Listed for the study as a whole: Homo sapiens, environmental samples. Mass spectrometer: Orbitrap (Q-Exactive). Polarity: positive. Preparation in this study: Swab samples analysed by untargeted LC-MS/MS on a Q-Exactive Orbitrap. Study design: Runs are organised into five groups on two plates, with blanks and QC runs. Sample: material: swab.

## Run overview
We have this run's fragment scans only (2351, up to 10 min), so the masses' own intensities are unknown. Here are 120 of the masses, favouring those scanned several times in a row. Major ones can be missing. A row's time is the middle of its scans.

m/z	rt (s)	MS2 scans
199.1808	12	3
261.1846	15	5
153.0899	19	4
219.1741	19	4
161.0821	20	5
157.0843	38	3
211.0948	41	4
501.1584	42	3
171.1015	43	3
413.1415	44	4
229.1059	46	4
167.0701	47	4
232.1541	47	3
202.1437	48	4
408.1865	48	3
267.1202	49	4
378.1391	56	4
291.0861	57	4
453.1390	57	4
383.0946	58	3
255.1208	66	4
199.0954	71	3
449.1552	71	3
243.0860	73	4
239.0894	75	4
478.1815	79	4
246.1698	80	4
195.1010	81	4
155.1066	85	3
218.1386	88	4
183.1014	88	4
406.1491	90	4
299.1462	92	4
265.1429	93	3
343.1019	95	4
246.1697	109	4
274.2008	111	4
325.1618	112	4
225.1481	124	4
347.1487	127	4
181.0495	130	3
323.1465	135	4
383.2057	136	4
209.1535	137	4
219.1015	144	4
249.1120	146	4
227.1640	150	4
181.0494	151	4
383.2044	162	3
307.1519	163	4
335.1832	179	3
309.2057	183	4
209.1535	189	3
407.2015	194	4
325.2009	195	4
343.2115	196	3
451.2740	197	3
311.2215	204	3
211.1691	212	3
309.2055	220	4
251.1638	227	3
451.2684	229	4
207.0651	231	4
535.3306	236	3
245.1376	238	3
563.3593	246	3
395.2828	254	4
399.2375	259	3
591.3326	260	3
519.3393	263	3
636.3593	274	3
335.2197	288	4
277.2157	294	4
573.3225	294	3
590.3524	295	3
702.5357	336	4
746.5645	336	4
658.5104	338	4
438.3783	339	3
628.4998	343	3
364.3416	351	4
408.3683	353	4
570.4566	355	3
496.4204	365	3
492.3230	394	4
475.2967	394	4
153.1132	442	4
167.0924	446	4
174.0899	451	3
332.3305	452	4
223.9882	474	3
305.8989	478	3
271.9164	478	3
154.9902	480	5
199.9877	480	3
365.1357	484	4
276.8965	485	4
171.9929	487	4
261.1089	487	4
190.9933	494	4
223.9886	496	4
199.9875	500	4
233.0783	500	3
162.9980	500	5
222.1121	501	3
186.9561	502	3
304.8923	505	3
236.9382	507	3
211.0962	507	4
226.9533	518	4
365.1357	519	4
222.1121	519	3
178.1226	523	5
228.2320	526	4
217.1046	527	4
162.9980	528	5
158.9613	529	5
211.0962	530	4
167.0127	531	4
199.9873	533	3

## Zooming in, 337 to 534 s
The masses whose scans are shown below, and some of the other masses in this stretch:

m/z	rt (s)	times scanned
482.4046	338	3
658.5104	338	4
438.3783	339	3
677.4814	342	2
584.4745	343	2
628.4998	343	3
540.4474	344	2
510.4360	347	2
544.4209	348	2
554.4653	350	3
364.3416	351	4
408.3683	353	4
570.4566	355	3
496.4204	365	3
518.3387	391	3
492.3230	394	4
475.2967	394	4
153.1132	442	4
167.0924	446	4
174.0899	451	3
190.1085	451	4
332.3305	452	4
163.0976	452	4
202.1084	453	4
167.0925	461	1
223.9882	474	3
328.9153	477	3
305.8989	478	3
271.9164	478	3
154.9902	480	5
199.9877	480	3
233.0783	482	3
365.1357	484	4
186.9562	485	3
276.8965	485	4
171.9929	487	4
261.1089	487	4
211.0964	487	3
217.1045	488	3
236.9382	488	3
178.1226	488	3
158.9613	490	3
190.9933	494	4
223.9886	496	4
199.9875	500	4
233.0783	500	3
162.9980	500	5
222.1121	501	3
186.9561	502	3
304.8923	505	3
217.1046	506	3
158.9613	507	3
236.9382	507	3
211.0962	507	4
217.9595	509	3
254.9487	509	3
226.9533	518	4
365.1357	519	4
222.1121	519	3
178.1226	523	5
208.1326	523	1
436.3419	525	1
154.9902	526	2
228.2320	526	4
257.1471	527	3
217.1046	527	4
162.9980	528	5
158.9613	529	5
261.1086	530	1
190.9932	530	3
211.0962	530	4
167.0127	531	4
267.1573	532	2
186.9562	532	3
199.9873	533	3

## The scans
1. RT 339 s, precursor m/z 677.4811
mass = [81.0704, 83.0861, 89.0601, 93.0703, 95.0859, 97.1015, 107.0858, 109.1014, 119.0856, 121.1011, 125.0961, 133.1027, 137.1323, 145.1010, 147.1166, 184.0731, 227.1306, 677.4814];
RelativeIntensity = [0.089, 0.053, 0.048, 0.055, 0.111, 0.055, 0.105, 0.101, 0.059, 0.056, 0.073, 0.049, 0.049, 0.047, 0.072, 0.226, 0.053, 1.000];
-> By mass alone: 147.1166 C11H15+, 145.1010 C11H13+, 137.1323 C10H17+, 119.0856 C9H11+, 109.1014 C8H13+, 107.0858 C8H11+, 97.1015 C7H13+, 95.0859 C7H11+, 93.0703 C7H9+, 89.0601 C4H9O2+, 83.0861 C6H11+, 81.0704 C6H9+. No formula scored well. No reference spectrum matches.

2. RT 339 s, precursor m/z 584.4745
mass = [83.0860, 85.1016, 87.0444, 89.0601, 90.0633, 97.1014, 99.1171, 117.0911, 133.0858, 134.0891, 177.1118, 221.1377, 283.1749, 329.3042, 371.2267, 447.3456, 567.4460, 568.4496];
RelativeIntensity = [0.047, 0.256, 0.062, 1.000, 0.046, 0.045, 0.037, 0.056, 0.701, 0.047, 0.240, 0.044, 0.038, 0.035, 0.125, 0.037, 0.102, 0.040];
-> Tentatively CCCCCCCCCCCCCCOCCOCCOCCOCCOCCOCCOCCOCCO or a related isomer (C30H62O9, [M+NH4]+). Class: Organooxygen compounds.
Assigned peaks:
  m/z 567.4460 C30H63O9+ (NH3 lost)
  m/z 371.2267 C16H35O9+
  m/z 221.1377 C10H21O5+
  m/z 177.1118 C8H17O4+
  m/z 133.0858 C6H13O3+
  m/z 117.0911 C6H13O2+
  m/z 97.1014 C7H13+
  m/z 89.0601 C4H9O2+
  m/z 87.0444 C4H7O2+
  m/z 85.1016 C6H13+
  m/z 83.0860 C6H11+

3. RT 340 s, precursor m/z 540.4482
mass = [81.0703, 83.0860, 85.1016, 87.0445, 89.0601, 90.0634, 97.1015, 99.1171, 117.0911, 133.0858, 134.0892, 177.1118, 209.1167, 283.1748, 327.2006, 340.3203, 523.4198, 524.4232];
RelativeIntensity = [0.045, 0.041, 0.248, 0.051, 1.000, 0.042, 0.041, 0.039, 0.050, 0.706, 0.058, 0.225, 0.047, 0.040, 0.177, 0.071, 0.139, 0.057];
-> Tentatively CCCCCCCCCCCCCCOCCOCCOCCOCCOCCOCCOCCO or a related isomer (C28H58O8, [M+NH4]+). Class: Organooxygen compounds.
Assigned peaks:
  m/z 523.4198 C28H59O8+ (NH3 lost)
  m/z 327.2006 C14H31O8+
  m/z 209.1167 C12H17O3+
  m/z 117.0911 C6H13O2+
  m/z 97.1015 C7H13+
  m/z 87.0445 C4H7O2+
  m/z 85.1016 C6H13+
  m/z 83.0860 C6H11+
  m/z 81.0703 C6H9+

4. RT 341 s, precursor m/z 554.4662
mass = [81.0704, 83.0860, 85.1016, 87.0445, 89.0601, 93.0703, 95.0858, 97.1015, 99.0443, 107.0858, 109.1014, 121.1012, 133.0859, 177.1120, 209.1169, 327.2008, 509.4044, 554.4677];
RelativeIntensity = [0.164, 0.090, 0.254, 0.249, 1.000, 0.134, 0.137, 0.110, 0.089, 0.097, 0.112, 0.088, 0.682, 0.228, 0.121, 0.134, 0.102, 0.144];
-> By mass alone: 109.1014 C8H13+, 107.0858 C8H11+, 99.0443 C5H7O2+, 97.1015 C7H13+, 95.0858 C7H11+, 93.0703 C7H9+, 89.0601 C4H9O2+, 87.0445 C4H7O2+, 85.1016 C6H13+, 83.0860 C6H11+, 81.0704 C6H9+. No formula scored well. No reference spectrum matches.

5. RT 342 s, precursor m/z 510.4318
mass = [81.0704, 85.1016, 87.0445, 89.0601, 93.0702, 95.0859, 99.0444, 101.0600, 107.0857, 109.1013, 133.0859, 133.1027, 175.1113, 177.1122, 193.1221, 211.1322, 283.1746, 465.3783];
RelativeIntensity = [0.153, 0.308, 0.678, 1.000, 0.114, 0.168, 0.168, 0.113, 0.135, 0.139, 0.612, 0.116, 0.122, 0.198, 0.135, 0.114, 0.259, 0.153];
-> By mass alone: 109.1013 C8H13+, 107.0857 C8H11+, 101.0600 C5H9O2+, 99.0444 C5H7O2+, 95.0859 C7H11+, 93.0702 C7H9+, 89.0601 C4H9O2+, 87.0445 C4H7O2+, 85.1016 C6H13+, 81.0704 C6H9+. No formula scored well. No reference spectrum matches.

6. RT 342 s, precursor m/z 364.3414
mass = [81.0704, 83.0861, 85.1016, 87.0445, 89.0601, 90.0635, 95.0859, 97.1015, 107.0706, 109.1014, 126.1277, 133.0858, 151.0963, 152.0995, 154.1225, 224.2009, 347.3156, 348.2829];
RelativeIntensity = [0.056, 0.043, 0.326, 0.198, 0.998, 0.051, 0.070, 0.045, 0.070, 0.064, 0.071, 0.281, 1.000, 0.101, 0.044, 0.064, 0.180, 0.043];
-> Tentatively 2-[2-(2-tetradecoxyethoxy)ethoxy]ethanol, CCCCCCCCCCCCCCOCCOCCOCCO or a related isomer (C20H42O4, [M+NH4]+). Class: Organooxygen compounds.
Assigned peaks:
  m/z 347.3156 C20H43O4+ (NH3 lost)
  m/z 154.1225 C9H16NO+
  m/z 151.0963 C6H15O4+
  m/z 109.1014 C8H13+
  m/z 107.0706 C4H11O3+
  m/z 97.1015 C7H13+
  m/z 95.0859 C7H11+
  m/z 87.0445 C4H7O2+
  m/z 85.1016 C6H13+
  m/z 83.0861 C6H11+
  m/z 81.0704 C6H9+

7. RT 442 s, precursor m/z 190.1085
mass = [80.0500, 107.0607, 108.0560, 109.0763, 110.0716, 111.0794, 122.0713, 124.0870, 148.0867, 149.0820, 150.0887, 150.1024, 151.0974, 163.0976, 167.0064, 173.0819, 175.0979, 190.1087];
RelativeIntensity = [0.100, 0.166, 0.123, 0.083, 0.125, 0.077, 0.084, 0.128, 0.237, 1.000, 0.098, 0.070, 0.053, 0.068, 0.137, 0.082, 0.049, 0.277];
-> The ion is C9H12N5+.
Assigned peaks:
  m/z 190.1087 precursor
  m/z 173.0819 C9H9N4+ (NH3 lost)
  m/z 163.0976 C8H11N4+ (HCN lost)
  m/z 151.0974 C7H11N4+ (C2HN lost)
  m/z 150.1024 C8H12N3+ (CN2 lost)
  m/z 149.0820 C7H9N4+ (C2H3N lost)
  m/z 148.0867 C8H10N3+ (CH2N2 lost)
  m/z 124.0870 C6H10N3+ (C3H2N2 lost)
  m/z 122.0713 C6H8N3+ (C3H4N2 lost)
  m/z 110.0716 C5H8N3+ (C4H4N2 lost)
  m/z 109.0763 C6H9N2+ (C3H3N3 lost)
  m/z 108.0560 C5H6N3+ (C4H6N2 lost)
  m/z 107.0607 C6H7N2+ (C3H5N3 lost)
  m/z 80.0500 C5H6N+

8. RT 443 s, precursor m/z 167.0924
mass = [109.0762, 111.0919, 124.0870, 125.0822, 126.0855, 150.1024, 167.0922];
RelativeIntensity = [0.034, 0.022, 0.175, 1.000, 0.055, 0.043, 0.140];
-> Likely formula C7H10N4O ([M+H]+, ion C7H11N4O+). Class: Organonitrogen compounds.
Structure candidates for C7H10N4O [M+H]+, most likely first:
  CC(=O)Nc1nc(C)nc(C)n1 (in silico) (0.06)
  CC(=O)Nc1nnc(C)c(C)n1 (in silico) (0.05)
  N-[6-(methylamino)pyrimidin-4-yl]acetamide, CNc1cc(NC(C)=O)ncn1 (0.04)
  other (0.85)
Assigned peaks:
  m/z 167.0922 precursor
  m/z 125.0822 C5H9N4+ (C2H2O lost)
  m/z 124.0870 C6H10N3+ (HNCO lost)

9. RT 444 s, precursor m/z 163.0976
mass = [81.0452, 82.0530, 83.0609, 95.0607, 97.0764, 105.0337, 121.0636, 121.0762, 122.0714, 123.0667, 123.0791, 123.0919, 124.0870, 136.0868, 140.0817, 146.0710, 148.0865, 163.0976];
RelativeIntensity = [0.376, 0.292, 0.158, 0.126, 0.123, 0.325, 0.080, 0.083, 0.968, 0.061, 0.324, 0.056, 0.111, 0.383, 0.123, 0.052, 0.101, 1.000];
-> The ion is C8H11N4+.
Assigned peaks:
  m/z 163.0976 precursor
  m/z 146.0710 C8H8N3+ (NH3 lost)
  m/z 136.0868 C7H10N3+ (HCN lost)
  m/z 124.0870 C6H10N3+ (C2HN lost)
  m/z 122.0714 C6H8N3+ (C2H3N lost)
  m/z 121.0762 C7H9N2+ (CH2N2 lost)
  m/z 97.0764 C5H9N2+ (C3H2N2 lost)
  m/z 95.0607 C5H7N2+ (C3H4N2 lost)
  m/z 83.0609 C4H7N2+ (C4H4N2 lost)
  m/z 81.0452 C4H5N2+ (C4H6N2 lost)

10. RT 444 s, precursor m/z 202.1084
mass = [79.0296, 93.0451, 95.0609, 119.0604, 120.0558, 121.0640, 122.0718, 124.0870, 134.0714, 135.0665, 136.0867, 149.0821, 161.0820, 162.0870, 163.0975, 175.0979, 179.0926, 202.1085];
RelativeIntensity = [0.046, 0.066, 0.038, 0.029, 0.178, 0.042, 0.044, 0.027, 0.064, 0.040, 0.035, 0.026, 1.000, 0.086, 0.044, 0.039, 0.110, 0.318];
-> The ion is C10H12N5+.
Assigned peaks:
  m/z 202.1085 precursor
  m/z 163.0975 C8H11N4+ (C2HN lost)
  m/z 161.0820 C8H9N4+ (C2H3N lost)
  m/z 134.0714 C7H8N3+ (C3H4N2 lost)
  m/z 122.0718 C6H8N3+ (C4H4N2 lost)
  m/z 120.0558 C6H6N3+ (C4H6N2 lost)
  m/z 93.0451 C5H5N2+
  m/z 79.0296 C4H3N2+

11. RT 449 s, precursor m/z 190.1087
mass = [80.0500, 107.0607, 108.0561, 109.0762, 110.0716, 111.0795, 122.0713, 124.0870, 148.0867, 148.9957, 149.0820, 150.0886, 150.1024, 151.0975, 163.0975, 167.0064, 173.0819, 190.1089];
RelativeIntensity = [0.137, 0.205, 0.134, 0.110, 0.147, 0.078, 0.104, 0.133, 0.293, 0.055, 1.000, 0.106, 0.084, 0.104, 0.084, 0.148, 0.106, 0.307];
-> The ion is C9H12N5+.
Assigned peaks:
  m/z 190.1089 precursor
  m/z 173.0819 C9H9N4+ (NH3 lost)
  m/z 163.0975 C8H11N4+ (HCN lost)
  m/z 151.0975 C7H11N4+ (C2HN lost)
  m/z 150.1024 C8H12N3+ (CN2 lost)
  m/z 149.0820 C7H9N4+ (C2H3N lost)
  m/z 148.0867 C8H10N3+ (CH2N2 lost)
  m/z 124.0870 C6H10N3+ (C3H2N2 lost)
  m/z 122.0713 C6H8N3+ (C3H4N2 lost)
  m/z 110.0716 C5H8N3+ (C4H4N2 lost)
  m/z 109.0762 C6H9N2+ (C3H3N3 lost)
  m/z 108.0561 C5H6N3+ (C4H6N2 lost)
  m/z 107.0607 C6H7N2+ (C3H5N3 lost)
  m/z 80.0500 C5H6N+

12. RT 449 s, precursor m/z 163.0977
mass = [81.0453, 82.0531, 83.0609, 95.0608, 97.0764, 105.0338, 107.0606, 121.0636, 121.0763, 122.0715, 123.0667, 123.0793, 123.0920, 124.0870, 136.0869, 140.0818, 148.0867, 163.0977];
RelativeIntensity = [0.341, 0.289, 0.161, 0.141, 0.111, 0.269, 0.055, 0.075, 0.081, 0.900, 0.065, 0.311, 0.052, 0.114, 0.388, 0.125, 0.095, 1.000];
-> The ion is C8H11N4+.
Assigned peaks:
  m/z 163.0977 precursor
  m/z 136.0869 C7H10N3+ (HCN lost)
  m/z 124.0870 C6H10N3+ (C2HN lost)
  m/z 122.0715 C6H8N3+ (C2H3N lost)
  m/z 121.0763 C7H9N2+ (CH2N2 lost)
  m/z 107.0606 C6H7N2+ (C2H4N2 lost)
  m/z 97.0764 C5H9N2+ (C3H2N2 lost)
  m/z 95.0608 C5H7N2+ (C3H4N2 lost)
  m/z 83.0609 C4H7N2+ (C4H4N2 lost)
  m/z 81.0453 C4H5N2+ (C4H6N2 lost)

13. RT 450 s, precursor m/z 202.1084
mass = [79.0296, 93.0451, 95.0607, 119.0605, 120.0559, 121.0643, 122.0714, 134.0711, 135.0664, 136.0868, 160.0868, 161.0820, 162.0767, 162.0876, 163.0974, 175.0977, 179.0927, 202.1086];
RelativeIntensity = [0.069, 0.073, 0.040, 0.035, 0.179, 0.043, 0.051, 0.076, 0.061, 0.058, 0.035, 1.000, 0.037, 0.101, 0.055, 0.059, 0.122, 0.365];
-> The ion is C10H12N5+.
Assigned peaks:
  m/z 202.1086 precursor
  m/z 175.0977 C9H11N4+ (HCN lost)
  m/z 163.0974 C8H11N4+ (C2HN lost)
  m/z 161.0820 C8H9N4+ (C2H3N lost)
  m/z 136.0868 C7H10N3+ (C3H2N2 lost)
  m/z 134.0711 C7H8N3+ (C3H4N2 lost)
  m/z 122.0714 C6H8N3+ (C4H4N2 lost)
  m/z 120.0559 C6H6N3+ (C4H6N2 lost)
  m/z 95.0607 C5H7N2+
  m/z 93.0451 C5H5N2+
  m/z 79.0296 C4H3N2+

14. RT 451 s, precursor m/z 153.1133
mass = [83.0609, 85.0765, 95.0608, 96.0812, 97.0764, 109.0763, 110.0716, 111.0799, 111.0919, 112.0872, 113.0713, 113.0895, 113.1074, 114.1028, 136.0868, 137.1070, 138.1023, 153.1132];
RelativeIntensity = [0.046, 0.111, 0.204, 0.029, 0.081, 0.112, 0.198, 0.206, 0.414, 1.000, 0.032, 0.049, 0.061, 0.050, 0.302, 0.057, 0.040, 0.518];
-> The ion is C7H13N4+.
Assigned peaks:
  m/z 153.1132 precursor
  m/z 136.0868 C7H10N3+ (NH3 lost)
  m/z 114.1028 C5H12N3+ (C2HN lost)
  m/z 113.1074 C6H13N2+ (CN2 lost)
  m/z 112.0872 C5H10N3+ (C2H3N lost)
  m/z 111.0919 C6H11N2+ (CH2N2 lost)
  m/z 110.0716 C5H8N3+ (C2H5N lost)
  m/z 109.0763 C6H9N2+ (CH4N2 lost)
  m/z 97.0764 C5H9N2+ (C2H4N2 lost)
  m/z 95.0608 C5H7N2+ (C2H6N2 lost)
  m/z 85.0765 C4H9N2+ (C3H4N2 lost)
  m/z 83.0609 C4H7N2+ (C3H6N2 lost)

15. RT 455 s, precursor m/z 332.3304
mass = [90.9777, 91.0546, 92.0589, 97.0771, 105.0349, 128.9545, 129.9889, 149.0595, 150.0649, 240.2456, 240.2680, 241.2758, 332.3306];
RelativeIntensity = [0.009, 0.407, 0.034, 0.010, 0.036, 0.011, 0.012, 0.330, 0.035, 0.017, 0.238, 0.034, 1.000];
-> The ion is C23H42N+. Class: Benzene and substituted derivatives.
Assigned peaks:
  m/z 332.3306 precursor
  m/z 240.2680 C16H34N+ (C7H8 lost)
  m/z 91.0546 C7H7+

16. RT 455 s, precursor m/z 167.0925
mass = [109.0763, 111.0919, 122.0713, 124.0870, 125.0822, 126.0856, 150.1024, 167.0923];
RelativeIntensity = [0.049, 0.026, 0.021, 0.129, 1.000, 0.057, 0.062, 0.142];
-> The ion is C7H11N4O+. Class: Organonitrogen compounds.
Assigned peaks:
  m/z 167.0923 precursor
  m/z 125.0822 C5H9N4+ (C2H2O lost)
  m/z 124.0870 C6H10N3+ (HNCO lost)
  m/z 109.0763 C6H9N2+ (CH2N2O lost)

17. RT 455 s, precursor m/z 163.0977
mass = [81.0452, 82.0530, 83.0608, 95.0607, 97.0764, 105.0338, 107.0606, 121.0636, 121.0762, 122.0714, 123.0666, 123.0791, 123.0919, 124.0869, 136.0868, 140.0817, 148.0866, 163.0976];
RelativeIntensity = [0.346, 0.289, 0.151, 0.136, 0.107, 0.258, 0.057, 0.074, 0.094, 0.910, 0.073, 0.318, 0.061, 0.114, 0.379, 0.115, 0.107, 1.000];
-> The ion is C8H11N4+.
Assigned peaks:
  m/z 163.0976 precursor
  m/z 136.0868 C7H10N3+ (HCN lost)
  m/z 124.0869 C6H10N3+ (C2HN lost)
  m/z 122.0714 C6H8N3+ (C2H3N lost)
  m/z 121.0762 C7H9N2+ (CH2N2 lost)
  m/z 107.0606 C6H7N2+ (C2H4N2 lost)
  m/z 97.0764 C5H9N2+ (C3H2N2 lost)
  m/z 95.0607 C5H7N2+ (C3H4N2 lost)
  m/z 83.0608 C4H7N2+ (C4H4N2 lost)
  m/z 81.0452 C4H5N2+ (C4H6N2 lost)

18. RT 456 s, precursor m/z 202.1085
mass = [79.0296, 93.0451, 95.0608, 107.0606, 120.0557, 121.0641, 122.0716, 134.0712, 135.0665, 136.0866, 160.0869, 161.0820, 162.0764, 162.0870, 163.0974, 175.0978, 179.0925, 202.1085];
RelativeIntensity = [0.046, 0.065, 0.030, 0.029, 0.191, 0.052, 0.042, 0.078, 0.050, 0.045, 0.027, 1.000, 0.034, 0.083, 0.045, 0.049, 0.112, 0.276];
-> The ion is C10H12N5+.
Assigned peaks:
  m/z 202.1085 precursor
  m/z 175.0978 C9H11N4+ (HCN lost)
  m/z 163.0974 C8H11N4+ (C2HN lost)
  m/z 161.0820 C8H9N4+ (C2H3N lost)
  m/z 136.0866 C7H10N3+ (C3H2N2 lost)
  m/z 134.0712 C7H8N3+ (C3H4N2 lost)
  m/z 122.0716 C6H8N3+ (C4H4N2 lost)
  m/z 120.0557 C6H6N3+ (C4H6N2 lost)
  m/z 93.0451 C5H5N2+
  m/z 79.0296 C4H3N2+

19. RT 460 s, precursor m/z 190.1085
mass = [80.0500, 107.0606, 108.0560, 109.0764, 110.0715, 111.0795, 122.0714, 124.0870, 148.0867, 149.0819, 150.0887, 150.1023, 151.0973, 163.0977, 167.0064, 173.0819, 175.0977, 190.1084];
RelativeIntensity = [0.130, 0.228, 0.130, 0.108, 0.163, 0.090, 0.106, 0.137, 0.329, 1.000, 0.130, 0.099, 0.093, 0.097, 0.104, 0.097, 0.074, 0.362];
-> The ion is C9H12N5+.
Assigned peaks:
  m/z 190.1084 precursor
  m/z 173.0819 C9H9N4+ (NH3 lost)
  m/z 163.0977 C8H11N4+ (HCN lost)
  m/z 151.0973 C7H11N4+ (C2HN lost)
  m/z 150.1023 C8H12N3+ (CN2 lost)
  m/z 149.0819 C7H9N4+ (C2H3N lost)
  m/z 148.0867 C8H10N3+ (CH2N2 lost)
  m/z 124.0870 C6H10N3+ (C3H2N2 lost)
  m/z 122.0714 C6H8N3+ (C3H4N2 lost)
  m/z 110.0715 C5H8N3+ (C4H4N2 lost)
  m/z 109.0764 C6H9N2+ (C3H3N3 lost)
  m/z 108.0560 C5H6N3+ (C4H6N2 lost)
  m/z 107.0606 C6H7N2+ (C3H5N3 lost)
  m/z 80.0500 C5H6N+

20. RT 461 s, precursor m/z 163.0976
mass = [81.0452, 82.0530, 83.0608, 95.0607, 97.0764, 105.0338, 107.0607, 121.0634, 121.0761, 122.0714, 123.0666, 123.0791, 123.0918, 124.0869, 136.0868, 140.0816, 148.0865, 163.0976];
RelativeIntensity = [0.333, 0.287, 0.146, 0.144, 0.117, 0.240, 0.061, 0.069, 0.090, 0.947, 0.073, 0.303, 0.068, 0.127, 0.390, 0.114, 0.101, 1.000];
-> The ion is C8H11N4+.
Assigned peaks:
  m/z 163.0976 precursor
  m/z 136.0868 C7H10N3+ (HCN lost)
  m/z 124.0869 C6H10N3+ (C2HN lost)
  m/z 122.0714 C6H8N3+ (C2H3N lost)
  m/z 121.0761 C7H9N2+ (CH2N2 lost)
  m/z 107.0607 C6H7N2+ (C2H4N2 lost)
  m/z 97.0764 C5H9N2+ (C3H2N2 lost)
  m/z 95.0607 C5H7N2+ (C3H4N2 lost)
  m/z 83.0608 C4H7N2+ (C4H4N2 lost)
  m/z 81.0452 C4H5N2+ (C4H6N2 lost)

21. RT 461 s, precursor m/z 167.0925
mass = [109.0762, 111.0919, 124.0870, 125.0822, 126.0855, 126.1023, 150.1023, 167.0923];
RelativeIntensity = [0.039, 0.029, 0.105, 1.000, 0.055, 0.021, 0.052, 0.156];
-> The ion is C7H11N4O+. Class: Organonitrogen compounds.
Assigned peaks:
  m/z 167.0923 precursor
  m/z 125.0822 C5H9N4+ (C2H2O lost)
  m/z 124.0870 C6H10N3+ (HNCO lost)

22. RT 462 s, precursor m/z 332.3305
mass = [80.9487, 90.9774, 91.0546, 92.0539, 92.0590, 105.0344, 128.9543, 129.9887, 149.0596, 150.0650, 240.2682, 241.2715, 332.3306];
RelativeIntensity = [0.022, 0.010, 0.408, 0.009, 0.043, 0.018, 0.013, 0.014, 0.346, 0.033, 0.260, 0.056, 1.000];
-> The ion is C23H42N+. Class: Benzene and substituted derivatives.
Assigned peaks:
  m/z 332.3306 precursor
  m/z 240.2682 C16H34N+ (C7H8 lost)
  m/z 91.0546 C7H7+

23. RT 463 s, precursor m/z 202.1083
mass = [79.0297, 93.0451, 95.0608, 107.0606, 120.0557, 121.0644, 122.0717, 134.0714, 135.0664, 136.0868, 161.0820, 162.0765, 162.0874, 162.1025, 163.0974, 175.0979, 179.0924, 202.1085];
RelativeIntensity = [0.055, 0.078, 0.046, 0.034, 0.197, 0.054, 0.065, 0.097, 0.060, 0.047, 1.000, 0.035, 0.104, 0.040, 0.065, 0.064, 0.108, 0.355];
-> The ion is C10H12N5+.
Assigned peaks:
  m/z 202.1085 precursor
  m/z 175.0979 C9H11N4+ (HCN lost)
  m/z 163.0974 C8H11N4+ (C2HN lost)
  m/z 161.0820 C8H9N4+ (C2H3N lost)
  m/z 136.0868 C7H10N3+ (C3H2N2 lost)
  m/z 134.0714 C7H8N3+ (C3H4N2 lost)
  m/z 122.0717 C6H8N3+ (C4H4N2 lost)
  m/z 120.0557 C6H6N3+ (C4H6N2 lost)
  m/z 95.0608 C5H7N2+
  m/z 93.0451 C5H5N2+
  m/z 79.0297 C4H3N2+

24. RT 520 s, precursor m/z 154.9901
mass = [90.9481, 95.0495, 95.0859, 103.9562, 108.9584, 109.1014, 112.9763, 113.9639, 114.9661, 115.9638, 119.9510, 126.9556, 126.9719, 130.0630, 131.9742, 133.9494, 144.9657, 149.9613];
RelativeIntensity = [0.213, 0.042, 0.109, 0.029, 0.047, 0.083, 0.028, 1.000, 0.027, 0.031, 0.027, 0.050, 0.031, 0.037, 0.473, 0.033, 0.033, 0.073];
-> Likely iron adduct ion: FeC4H7N2O+.

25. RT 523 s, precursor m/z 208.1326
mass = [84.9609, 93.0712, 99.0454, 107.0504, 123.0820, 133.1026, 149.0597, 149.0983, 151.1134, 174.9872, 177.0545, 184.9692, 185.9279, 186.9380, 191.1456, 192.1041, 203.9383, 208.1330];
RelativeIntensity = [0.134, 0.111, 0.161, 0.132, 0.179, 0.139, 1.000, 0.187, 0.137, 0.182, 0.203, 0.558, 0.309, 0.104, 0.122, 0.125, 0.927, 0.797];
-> Ion formula probably C12H18NO2+. Some main peaks are unassigned, so the spectrum may be mixed.

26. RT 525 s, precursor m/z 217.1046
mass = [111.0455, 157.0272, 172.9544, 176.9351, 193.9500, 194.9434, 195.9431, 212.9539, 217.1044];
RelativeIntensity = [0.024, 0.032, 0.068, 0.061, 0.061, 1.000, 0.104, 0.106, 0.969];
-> Reads as inorganic or metal-containing ion.

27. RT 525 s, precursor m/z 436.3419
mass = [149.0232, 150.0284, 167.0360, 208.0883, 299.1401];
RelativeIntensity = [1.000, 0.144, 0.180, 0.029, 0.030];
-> Likely formula C26H42O4 ([M+NH4]+, ion C26H46NO4+). Class: Benzene and substituted derivatives.
Structure candidates for C26H42O4 [M+NH4]+, most likely first:
  Dinonyl phthalate, CCCCCCCCCOC(=O)c1ccccc1C(=O)OCCCCCCCCC (0.10)
  dinonan-2-yl benzene-1,3-dicarboxylate, CCCCCCCC(C)OC(=O)c1cccc(C(=O)OC(C)CCCCCCC)c1 (0.03)
  Di(2,6-dimethyl-4-heptyl) phthalate, CC(C)CC(CC(C)C)OC(=O)c1ccccc1C(=O)OC(CC(C)C)CC(C)C (0.03)
  other (0.84)
Assigned peaks:
  m/z 149.0232 C8H5O3+

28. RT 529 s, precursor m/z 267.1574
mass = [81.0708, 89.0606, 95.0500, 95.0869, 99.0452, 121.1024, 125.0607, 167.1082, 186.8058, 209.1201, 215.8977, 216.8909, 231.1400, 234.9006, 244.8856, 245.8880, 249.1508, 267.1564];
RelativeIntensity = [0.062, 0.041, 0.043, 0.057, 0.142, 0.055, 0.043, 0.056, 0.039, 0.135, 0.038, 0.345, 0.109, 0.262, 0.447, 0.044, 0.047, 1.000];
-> By mass alone: 89.0606 C4H9O2+. No formula scored well. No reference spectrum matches.

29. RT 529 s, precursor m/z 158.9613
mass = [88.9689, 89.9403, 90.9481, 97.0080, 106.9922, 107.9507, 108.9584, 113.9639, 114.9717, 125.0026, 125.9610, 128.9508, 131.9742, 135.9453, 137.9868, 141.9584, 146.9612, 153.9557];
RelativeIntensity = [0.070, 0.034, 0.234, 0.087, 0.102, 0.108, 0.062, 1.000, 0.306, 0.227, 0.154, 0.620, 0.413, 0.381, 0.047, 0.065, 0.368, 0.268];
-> Reads as salt cluster ion.

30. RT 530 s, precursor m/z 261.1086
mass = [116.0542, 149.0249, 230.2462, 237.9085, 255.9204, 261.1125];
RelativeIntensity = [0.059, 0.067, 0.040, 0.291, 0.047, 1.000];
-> Reads as inorganic or metal-containing ion. A better scan would help confirm this.

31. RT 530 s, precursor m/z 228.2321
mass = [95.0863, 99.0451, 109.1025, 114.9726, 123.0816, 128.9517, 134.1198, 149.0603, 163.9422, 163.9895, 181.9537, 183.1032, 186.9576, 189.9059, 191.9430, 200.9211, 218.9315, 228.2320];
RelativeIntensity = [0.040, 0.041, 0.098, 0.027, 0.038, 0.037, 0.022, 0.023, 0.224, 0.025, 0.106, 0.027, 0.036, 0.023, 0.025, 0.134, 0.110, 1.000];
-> Reads as inorganic or metal-containing ion.

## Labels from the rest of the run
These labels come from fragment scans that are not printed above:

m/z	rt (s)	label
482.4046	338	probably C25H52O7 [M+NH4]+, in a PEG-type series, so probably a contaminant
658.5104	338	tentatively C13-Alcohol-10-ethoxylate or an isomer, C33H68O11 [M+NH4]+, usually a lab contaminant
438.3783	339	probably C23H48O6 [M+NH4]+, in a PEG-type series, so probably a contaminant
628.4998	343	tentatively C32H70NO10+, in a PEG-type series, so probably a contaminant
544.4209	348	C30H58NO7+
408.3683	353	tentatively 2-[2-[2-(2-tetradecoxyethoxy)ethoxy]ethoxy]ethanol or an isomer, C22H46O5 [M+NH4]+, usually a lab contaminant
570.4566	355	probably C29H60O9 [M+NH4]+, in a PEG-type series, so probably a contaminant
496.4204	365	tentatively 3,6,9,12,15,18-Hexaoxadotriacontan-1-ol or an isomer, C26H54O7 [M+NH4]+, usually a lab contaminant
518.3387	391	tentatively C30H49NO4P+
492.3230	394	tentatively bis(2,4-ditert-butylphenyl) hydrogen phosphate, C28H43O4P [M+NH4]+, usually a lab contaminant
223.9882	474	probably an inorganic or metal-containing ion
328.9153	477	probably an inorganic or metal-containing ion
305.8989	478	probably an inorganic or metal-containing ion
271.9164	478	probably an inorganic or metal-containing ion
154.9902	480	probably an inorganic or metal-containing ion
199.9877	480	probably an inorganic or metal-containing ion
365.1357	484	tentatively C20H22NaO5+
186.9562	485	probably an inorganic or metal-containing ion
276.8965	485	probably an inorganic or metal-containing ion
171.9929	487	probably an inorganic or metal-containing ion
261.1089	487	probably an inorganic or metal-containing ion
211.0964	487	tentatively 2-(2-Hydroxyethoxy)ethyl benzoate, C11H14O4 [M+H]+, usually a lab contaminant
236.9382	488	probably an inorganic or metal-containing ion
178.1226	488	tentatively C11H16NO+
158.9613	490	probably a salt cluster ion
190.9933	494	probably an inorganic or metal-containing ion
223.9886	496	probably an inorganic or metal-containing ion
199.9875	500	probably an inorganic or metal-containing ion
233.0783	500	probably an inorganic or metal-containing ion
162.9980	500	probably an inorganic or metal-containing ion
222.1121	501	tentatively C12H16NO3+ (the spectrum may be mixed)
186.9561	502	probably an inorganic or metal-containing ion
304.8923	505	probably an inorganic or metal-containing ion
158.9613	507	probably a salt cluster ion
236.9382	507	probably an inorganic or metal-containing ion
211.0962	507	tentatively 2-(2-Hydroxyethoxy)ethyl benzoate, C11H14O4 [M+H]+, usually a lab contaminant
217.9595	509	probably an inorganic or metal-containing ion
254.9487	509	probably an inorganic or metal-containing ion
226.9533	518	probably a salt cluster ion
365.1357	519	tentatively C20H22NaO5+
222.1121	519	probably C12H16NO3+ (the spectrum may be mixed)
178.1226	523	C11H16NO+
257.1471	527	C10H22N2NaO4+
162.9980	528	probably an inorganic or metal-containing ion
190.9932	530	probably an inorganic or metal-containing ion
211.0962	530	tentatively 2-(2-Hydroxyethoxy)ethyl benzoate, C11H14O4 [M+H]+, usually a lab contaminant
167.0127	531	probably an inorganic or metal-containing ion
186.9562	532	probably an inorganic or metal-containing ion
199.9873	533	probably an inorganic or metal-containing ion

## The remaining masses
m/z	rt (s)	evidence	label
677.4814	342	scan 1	unknown
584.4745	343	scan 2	tentatively CCCCCCCCCCCCCCOCCOCCOCCOCCOCCOCCOCCOCCO or an isomer, C30H62O9 [M+NH4]+, usually a lab contaminant
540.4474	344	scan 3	tentatively CCCCCCCCCCCCCCOCCOCCOCCOCCOCCOCCOCCO or an isomer, C28H58O8 [M+NH4]+, usually a lab contaminant
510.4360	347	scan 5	unknown
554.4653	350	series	likely a PEG-type polymer or detergent, in a series with steps of C2H4O
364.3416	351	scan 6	tentatively 2-[2-(2-tetradecoxyethoxy)ethoxy]ethanol or an isomer, C20H42O4 [M+NH4]+, usually a lab contaminant
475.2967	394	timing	probably [M+H]+ of the molecule that gives 492.3230 (C28H43O4P), usually a lab contaminant
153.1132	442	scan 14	C7H13N4+
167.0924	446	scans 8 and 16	probably C7H10N4O [M+H]+
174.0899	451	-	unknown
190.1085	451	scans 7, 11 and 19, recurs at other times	C9H12N5+ (perhaps background, or a peak's tail)
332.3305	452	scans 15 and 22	C23H42N+
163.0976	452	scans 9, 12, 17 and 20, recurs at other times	C8H11N4+ (perhaps background, or a peak's tail)
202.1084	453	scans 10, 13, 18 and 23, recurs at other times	C10H12N5+ (perhaps background, or a peak's tail)
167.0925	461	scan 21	C7H11N4O+
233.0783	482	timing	probably [M+Na]+ of the molecule that gives 211.0964 (tentatively 2-(2-Hydroxyethoxy)ethyl benzoate), usually a lab contaminant
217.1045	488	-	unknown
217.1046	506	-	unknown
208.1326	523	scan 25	tentatively C12H18NO2+ (the spectrum may be mixed)
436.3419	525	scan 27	probably C26H42O4 [M+NH4]+
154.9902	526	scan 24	probably an iron adduct ion
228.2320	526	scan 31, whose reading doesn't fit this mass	unknown
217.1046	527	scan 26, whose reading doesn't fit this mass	unknown
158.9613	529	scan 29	probably a salt cluster ion
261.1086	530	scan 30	probably an inorganic or metal-containing ion
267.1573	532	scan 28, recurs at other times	unknown (perhaps background, or a peak's tail)

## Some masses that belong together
- At 394 s, 2 masses probably come from one molecule, tentatively bis(2,4-ditert-butylphenyl) hydrogen phosphate (C28H43O4P), usually a lab contaminant: 492.3230 [M+NH4]+ and 475.2967 [M+H]+.
- At 487 s, 2 masses probably come from one molecule, tentatively 2-(2-Hydroxyethoxy)ethyl benzoate (C11H14O4), usually a lab contaminant: 211.0964 [M+H]+ and 233.0783 [M+Na]+.